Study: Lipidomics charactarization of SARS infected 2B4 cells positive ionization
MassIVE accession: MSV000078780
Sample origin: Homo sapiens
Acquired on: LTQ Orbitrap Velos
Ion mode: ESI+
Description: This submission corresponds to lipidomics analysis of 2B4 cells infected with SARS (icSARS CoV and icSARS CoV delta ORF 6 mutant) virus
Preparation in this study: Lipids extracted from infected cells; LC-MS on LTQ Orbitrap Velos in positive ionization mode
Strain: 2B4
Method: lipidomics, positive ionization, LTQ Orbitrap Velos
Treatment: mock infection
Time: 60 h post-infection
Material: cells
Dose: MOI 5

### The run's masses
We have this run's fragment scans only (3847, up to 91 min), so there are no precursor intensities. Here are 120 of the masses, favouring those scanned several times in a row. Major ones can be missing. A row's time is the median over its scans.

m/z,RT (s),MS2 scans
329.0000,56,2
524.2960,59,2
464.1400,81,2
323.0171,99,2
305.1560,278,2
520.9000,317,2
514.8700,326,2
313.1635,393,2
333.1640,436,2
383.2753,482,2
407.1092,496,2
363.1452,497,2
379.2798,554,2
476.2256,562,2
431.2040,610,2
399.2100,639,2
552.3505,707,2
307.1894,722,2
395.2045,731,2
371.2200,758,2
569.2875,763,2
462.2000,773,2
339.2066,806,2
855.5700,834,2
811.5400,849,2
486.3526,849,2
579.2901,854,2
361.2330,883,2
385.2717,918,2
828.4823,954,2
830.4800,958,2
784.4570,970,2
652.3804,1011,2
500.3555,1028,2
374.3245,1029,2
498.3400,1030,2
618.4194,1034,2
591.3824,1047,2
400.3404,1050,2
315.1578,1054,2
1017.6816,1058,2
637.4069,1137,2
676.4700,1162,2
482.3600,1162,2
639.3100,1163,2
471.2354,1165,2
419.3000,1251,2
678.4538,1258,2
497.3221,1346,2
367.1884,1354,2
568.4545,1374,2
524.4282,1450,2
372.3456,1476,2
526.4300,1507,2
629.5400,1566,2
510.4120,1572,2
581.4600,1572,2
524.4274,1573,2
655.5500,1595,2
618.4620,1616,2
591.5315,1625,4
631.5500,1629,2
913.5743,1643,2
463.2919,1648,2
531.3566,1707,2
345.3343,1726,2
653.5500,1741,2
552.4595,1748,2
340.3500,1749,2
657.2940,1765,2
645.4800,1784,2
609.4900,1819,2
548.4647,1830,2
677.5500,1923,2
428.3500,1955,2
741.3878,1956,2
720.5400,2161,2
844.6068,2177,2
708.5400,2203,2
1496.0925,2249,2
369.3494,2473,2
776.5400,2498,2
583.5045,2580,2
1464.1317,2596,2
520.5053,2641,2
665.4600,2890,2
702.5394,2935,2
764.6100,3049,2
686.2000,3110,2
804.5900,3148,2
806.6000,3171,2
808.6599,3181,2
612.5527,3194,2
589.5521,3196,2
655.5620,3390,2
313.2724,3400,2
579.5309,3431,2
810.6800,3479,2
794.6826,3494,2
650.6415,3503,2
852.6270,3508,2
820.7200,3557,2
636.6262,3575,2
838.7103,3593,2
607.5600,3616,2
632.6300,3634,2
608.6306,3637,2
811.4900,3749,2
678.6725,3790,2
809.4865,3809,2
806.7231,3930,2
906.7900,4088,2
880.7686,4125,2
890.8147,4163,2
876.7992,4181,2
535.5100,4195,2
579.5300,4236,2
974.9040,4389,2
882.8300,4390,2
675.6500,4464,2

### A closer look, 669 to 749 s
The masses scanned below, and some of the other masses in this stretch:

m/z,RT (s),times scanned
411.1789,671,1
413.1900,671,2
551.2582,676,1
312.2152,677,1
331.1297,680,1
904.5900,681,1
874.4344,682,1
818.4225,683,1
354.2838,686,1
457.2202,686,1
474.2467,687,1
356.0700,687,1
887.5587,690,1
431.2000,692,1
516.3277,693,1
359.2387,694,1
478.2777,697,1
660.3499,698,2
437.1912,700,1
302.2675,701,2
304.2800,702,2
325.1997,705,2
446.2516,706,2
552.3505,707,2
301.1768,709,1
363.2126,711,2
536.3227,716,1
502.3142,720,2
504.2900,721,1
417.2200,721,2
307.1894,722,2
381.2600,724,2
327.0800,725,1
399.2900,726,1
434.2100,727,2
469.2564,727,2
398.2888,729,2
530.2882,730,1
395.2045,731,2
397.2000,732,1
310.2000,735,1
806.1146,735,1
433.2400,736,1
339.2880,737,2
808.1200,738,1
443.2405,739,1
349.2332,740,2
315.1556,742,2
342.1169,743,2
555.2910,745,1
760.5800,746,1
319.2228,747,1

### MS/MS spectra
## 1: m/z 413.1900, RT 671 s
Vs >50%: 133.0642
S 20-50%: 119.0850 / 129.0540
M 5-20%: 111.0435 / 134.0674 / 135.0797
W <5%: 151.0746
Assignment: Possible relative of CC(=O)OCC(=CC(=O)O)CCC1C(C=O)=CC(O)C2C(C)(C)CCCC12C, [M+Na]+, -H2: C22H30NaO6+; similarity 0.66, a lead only. Tentative formulas, best first: C19H29N2O8+, score 0.75. If C19H29N2O8+: fragments: 151.0746 C9H11O2+, 135.0797 C9H11O+, 133.0642 C9H9O+, 129.0540 C6H9O3+, 119.0850 C9H11+, 111.0435 C6H7O2+.

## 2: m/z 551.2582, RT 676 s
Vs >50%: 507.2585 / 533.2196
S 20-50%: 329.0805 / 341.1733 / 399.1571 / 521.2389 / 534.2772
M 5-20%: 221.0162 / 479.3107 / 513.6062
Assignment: Best ion formula, uncertain: C30H40NaO8+. This scan alone may not settle the call.

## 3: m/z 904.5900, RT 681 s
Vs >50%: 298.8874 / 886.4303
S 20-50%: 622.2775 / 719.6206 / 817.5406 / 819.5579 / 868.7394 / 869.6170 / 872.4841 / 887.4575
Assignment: Best ion formula, uncertain: C47H87NO13P+. This scan alone may not settle the call.

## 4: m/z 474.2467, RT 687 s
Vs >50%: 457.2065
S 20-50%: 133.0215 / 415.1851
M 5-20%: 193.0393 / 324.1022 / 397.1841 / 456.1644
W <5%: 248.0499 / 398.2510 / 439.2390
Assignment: Best ion formula, uncertain: C26H36NO7+. This scan alone may not settle the call.

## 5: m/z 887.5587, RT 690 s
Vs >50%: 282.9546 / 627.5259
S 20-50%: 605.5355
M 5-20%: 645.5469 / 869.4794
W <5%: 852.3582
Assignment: Best ion formula, uncertain: C47H84O13P+.
Fragment ions: 605.5355: C35H73O7+

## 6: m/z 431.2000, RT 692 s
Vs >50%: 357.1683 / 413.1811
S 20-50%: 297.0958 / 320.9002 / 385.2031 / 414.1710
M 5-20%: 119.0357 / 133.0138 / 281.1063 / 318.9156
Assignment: Best ion formula, uncertain: C22H32NaO7+. This scan alone may not settle the call. Some main peaks are unassigned, so the spectrum may be mixed.

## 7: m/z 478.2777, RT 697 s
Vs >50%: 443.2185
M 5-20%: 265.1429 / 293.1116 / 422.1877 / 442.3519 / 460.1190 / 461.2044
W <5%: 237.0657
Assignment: The ion is C26H40NO7+. This scan alone may not settle the call. Some main peaks are unassigned, so the spectrum may be mixed.

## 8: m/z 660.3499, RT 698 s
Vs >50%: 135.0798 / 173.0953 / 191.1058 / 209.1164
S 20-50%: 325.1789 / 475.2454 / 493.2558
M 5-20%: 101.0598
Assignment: Likely CC(C)(c1ccc(OCC(O)CO)cc1)c1ccc(OCC(O)COc2ccc(C(C)(C)c3ccc(OCC4CO4)cc3)cc2)cc1 (C39H46O8, [M+NH4]+).
Fragment ions: 101.0598: C5H9O2+; 135.0798: C9H11O+; 173.0953: C12H13O+; 191.1058: C12H15O2+; 209.1164: C12H17O3+; 325.1789: C21H25O3+; 475.2454: C30H35O5+ (C9H15NO3 lost); 493.2558: C30H37O6+ (C9H13NO2 lost)
Chance of each structure for C39H46O8 [M+NH4]+: CC(C)(c1ccc(OCC(O)CO)cc1)c1ccc(OCC(O)COc2ccc(C(C)(C)c3ccc(OCC4CO4)cc3)cc2)cc1 77%; other 23%

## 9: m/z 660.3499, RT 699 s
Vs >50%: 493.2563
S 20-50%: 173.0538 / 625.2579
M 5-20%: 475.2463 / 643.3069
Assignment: Likely CC(C)(c1ccc(OCC(O)CO)cc1)c1ccc(OCC(O)COc2ccc(C(C)(C)c3ccc(OCC4CO4)cc3)cc2)cc1 (C39H46O8, [M+NH4]+). Likely class: Benzene and substituted derivatives. This scan alone may not settle the call.
Fragment ions: 475.2463: C30H35O5+ (C9H15NO3 lost); 493.2563: C30H37O6+ (C9H13NO2 lost)
Chance of each structure for C39H46O8 [M+NH4]+: CC(C)(c1ccc(OCC(O)CO)cc1)c1ccc(OCC(O)COc2ccc(C(C)(C)c3ccc(OCC4CO4)cc3)cc2)cc1 72%; other 28%

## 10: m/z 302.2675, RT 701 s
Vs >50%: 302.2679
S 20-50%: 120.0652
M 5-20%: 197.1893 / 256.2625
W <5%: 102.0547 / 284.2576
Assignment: [M+H]+ of C17H35NO3; a weak lead is CCCCCCCCCCCCCNC(C(=O)O)C(C)O or something close to it.
Fragment ions: 102.0547: C4H8NO2+; 120.0652: C4H10NO3+ (C13H26 lost); 197.1893: C13H25O+ (C4H11NO2 lost); 256.2625: C16H34NO+ (CH2O2 lost); 284.2576: C17H34NO2+ (H2O lost); 302.2679: C17H36NO3+ (precursor)

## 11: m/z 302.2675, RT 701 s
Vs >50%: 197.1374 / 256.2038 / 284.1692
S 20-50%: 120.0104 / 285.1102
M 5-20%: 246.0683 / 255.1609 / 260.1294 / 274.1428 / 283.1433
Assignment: Best ion formula, uncertain: C17H36NO3+. Some main peaks are unassigned, so the spectrum may be mixed.

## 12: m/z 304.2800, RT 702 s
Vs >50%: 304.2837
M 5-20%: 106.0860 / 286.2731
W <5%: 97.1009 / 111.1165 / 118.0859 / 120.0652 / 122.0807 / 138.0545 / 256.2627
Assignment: Low-mass fragments fit 97.1009 C7H13+.

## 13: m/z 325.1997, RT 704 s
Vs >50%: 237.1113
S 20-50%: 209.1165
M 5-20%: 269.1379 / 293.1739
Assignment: Best ion formula, uncertain: C18H29O5+. This scan alone may not settle the call.
Fragment ions: 209.1165: C12H17O3+ (C6H12O2 lost); 237.1113: C13H17O4+ (C5H12O lost); 269.1379: C14H21O5+ (C4H8 lost); 293.1739: C17H25O4+ (CH4O lost)

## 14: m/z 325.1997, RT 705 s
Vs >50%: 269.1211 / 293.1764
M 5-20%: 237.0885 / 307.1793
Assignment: Best ion formula, uncertain: C18H29O5+. This scan alone may not settle the call.

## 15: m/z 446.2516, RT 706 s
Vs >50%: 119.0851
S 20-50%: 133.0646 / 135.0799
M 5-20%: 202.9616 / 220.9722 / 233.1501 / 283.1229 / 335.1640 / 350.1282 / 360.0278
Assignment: Best ion formula, uncertain: C25H36NO6+.
Fragment ions: 119.0851: C9H11+; 133.0646: C9H9O+; 135.0799: C9H11O+; 335.1640: C22H23O3+

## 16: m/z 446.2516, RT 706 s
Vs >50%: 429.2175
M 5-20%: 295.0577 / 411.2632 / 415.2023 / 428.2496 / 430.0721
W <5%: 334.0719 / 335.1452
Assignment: Best ion formula, uncertain: C25H36NO6+. This scan alone may not settle the call.

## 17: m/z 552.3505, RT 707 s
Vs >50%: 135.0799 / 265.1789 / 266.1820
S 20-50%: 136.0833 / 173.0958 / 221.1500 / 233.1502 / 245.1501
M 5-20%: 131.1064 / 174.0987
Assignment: Low-mass fragments fit 135.0799 C9H11O+, 131.1064 C7H15O2+.

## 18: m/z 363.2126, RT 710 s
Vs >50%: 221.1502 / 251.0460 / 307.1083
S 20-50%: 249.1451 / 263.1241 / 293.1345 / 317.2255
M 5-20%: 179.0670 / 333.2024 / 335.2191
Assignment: Precursor loses CO to 335.2191, CH2O to 333.2024.

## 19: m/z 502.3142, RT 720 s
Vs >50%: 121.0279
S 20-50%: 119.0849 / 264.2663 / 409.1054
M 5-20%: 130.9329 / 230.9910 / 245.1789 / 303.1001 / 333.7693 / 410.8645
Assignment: Best ion formula, uncertain: C29H44NO6+.
Fragment ions: 119.0849: C9H11+; 121.0279: C7H5O2+; 264.2663: C18H34N+

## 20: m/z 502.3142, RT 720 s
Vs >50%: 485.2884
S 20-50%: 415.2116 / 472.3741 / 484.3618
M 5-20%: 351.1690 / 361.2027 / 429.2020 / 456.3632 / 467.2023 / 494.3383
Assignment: Best ion formula, uncertain: C29H44NO6+. This scan alone may not settle the call.

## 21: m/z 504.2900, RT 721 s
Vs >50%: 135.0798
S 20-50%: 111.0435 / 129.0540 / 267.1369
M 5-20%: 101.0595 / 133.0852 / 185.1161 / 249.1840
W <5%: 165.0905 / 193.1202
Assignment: Tentative formulas, best first: C26H43NNaO7+, score 0.11. Low-mass fragments fit 135.0798 C9H11O+, 133.0852 C6H13O3+, 129.0540 C6H9O3+, 111.0435 C6H7O2+, 101.0595 C5H9O2+.

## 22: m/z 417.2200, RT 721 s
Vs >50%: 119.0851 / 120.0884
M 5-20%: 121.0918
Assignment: Tentative formulas, best first: C19H33N2O8+, score 0.09. Low-mass fragments fit 119.0851 C9H11+.

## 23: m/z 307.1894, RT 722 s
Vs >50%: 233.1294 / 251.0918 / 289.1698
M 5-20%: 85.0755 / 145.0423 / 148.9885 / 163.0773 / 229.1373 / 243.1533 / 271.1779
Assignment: The ion is C18H27O4+. This scan alone may not settle the call. Some main peaks are unassigned, so the spectrum may be mixed.

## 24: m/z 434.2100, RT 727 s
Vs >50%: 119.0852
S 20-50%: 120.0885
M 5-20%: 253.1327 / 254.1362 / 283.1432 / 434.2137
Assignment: Tentative formulas, best first: C18H32N3O9+, score 0.12. Low-mass fragments fit 119.0852 C9H11+.

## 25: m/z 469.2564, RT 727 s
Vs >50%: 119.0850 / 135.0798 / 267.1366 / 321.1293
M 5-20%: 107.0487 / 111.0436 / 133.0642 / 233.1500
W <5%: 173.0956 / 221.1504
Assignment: Best ion formula, uncertain: C28H37O6+. This scan alone may not settle the call.
Fragment ions: 107.0487: C7H7O+; 111.0436: C6H7O2+; 119.0850: C9H11+; 133.0642: C9H9O+; 135.0798: C9H11O+; 173.0956: C12H13O+; 267.1366: C18H19O2+

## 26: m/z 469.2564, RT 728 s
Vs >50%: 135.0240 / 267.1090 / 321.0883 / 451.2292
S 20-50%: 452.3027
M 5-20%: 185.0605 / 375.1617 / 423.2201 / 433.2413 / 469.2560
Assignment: Best ion formula, uncertain: C28H37O6+. This scan alone may not settle the call. Some main peaks are unassigned, so the spectrum may be mixed.

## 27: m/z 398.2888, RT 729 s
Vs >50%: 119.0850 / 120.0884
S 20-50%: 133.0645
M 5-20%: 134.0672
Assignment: Best ion formula, uncertain: C22H40NO5+. This scan alone may not settle the call.
Fragment ions: 119.0850: C9H11+; 133.0645: C9H9O+

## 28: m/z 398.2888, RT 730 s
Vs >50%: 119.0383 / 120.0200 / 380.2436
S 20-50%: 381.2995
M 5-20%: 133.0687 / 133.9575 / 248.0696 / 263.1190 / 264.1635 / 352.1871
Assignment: Best ion formula, uncertain: C22H40NO5+. This scan alone may not settle the call. Some main peaks are unassigned, so the spectrum may be mixed.

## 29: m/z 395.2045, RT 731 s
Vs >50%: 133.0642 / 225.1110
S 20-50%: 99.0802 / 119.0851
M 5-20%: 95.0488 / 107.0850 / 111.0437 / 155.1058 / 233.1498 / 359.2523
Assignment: Tentative formulas, best first: C21H31O7+, score 0.73. If right, neutral C21H30O7, [M+H]+. If C21H31O7+: fragment formulas: 225.1110 C12H17O4+, 155.1058 C9H15O2+, 133.0642 C9H9O+, 119.0851 C9H11+, 111.0437 C6H7O2+, 107.0850 C8H11+, 99.0802 C6H11O+, 95.0488 C6H7O+.

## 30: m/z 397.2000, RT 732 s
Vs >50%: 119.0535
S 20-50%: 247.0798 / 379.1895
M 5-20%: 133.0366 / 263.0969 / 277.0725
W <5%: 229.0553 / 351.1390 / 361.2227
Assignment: Best ion formula, uncertain: C22H26FN4O2+. This scan alone may not settle the call. Some main peaks are unassigned, so the spectrum may be mixed.

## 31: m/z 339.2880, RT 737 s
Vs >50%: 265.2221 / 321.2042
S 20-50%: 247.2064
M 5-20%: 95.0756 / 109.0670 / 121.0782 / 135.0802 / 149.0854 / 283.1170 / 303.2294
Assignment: The ion is C21H39O3+. This scan alone may not settle the call. Some main peaks are unassigned, so the spectrum may be mixed.

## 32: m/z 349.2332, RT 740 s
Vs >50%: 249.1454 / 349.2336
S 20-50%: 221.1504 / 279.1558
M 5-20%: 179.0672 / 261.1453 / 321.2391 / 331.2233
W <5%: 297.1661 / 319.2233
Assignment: Tentative formulas, best first: C19H34NaO4+, score 0.32.

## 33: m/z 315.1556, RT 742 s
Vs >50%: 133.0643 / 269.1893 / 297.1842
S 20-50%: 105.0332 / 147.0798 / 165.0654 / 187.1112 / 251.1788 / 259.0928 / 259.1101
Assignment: Best ion formula, uncertain: C17H24NaO4+. This ion alone may not settle the call.
Fragment ions: 105.0332: C7H5O+; 133.0643: C9H9O+ (C8H15NaO3 lost); 147.0798: C10H11O+ (C7H13NaO3 lost); 187.1112: C13H15O+ (C4H9NaO3 lost); 259.0928: C13H16NaO4+ (C4H8 lost)

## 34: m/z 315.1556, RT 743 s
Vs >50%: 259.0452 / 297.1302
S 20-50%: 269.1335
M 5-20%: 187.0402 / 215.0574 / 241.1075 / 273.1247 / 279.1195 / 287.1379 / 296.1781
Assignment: Best ion formula, uncertain: C17H24NaO4+. This ion alone may not settle the call. Some main peaks are unassigned, so the spectrum may be mixed.

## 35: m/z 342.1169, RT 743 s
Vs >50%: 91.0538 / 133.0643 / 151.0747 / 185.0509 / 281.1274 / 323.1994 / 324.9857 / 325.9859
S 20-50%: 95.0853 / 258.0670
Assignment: Low-mass fragments fit 95.0853 C7H11+, 91.0538 C7H7+.

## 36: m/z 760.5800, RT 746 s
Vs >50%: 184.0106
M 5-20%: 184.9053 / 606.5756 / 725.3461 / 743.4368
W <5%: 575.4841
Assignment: Best ion formula, uncertain: C42H83NO8P+. This scan alone may not settle the call.

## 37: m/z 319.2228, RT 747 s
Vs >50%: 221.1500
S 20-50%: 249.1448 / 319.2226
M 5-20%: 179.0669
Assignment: C18H32NaO3+; most likely C18H32O3 as [M+Na]+. No structure assigned. This scan alone may not settle the call.
Fragment ions: 179.0669: C8H12NaO3+ (C10H20 lost); 221.1500: C12H22NaO2+ (C6H10O lost); 249.1448: C13H22NaO3+ (C5H10 lost); 319.2226: C18H32NaO3+ (precursor)

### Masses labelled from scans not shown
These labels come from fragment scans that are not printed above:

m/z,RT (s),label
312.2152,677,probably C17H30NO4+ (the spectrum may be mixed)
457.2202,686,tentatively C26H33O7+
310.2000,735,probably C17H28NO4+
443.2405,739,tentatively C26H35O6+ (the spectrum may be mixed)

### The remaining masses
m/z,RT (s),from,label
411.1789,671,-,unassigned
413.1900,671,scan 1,unassigned
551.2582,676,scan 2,tentatively C30H40NaO8+
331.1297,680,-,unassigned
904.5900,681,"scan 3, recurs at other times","tentatively C47H87NO13P+ (perhaps background, or a peak's tail)"
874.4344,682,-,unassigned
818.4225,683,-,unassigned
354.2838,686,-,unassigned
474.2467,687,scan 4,tentatively C26H36NO7+
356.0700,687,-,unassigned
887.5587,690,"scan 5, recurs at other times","tentatively C47H84O13P+ (perhaps background, or a peak's tail)"
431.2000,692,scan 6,tentatively C22H32NaO7+ (the spectrum may be mixed)
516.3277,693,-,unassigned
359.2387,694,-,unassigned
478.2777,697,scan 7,probably C26H40NO7+ (the spectrum may be mixed)
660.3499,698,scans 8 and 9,"likely CC(C)(c1ccc(OCC(O)CO)cc1)c1ccc(OCC(O)COc2ccc(C(C)(C)c3ccc(OCC4CO4)cc3)cc2)cc1, C39H46O8 [M+NH4]+, usually a lab contaminant"
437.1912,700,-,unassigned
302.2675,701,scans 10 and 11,"tentatively CCCCCCCCCCCCCNC(C(=O)O)C(C)O or an isomer, C17H35NO3 [M+H]+"
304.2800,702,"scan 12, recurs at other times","unassigned (perhaps background, or a peak's tail)"
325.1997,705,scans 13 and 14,tentatively C18H29O5+
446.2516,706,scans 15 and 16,tentatively C25H36NO6+
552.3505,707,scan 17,unassigned
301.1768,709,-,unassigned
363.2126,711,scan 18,unassigned
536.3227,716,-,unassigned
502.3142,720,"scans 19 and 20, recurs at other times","tentatively C29H44NO6+ (perhaps background, or a peak's tail)"
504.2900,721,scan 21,unassigned
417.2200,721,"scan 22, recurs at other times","unassigned (perhaps background, or a peak's tail)"
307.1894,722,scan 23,probably C18H27O4+ (the spectrum may be mixed)
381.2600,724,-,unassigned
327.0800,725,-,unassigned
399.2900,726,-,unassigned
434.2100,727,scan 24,unassigned
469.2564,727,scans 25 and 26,tentatively C28H37O6+
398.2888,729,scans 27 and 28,tentatively C22H40NO5+
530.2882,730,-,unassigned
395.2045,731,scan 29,unassigned
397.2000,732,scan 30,tentatively C22H26FN4O2+ (the spectrum may be mixed)
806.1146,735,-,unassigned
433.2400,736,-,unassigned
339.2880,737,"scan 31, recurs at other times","probably C21H39O3+ (the spectrum may be mixed) (perhaps background, or a peak's tail)"
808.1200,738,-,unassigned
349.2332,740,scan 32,unassigned
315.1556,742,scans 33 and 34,tentatively C17H24NaO4+
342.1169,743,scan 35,unassigned
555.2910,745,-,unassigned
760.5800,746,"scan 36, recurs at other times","tentatively C42H83NO8P+ (perhaps background, or a peak's tail)"
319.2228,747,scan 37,probably C18H32O3 [M+Na]+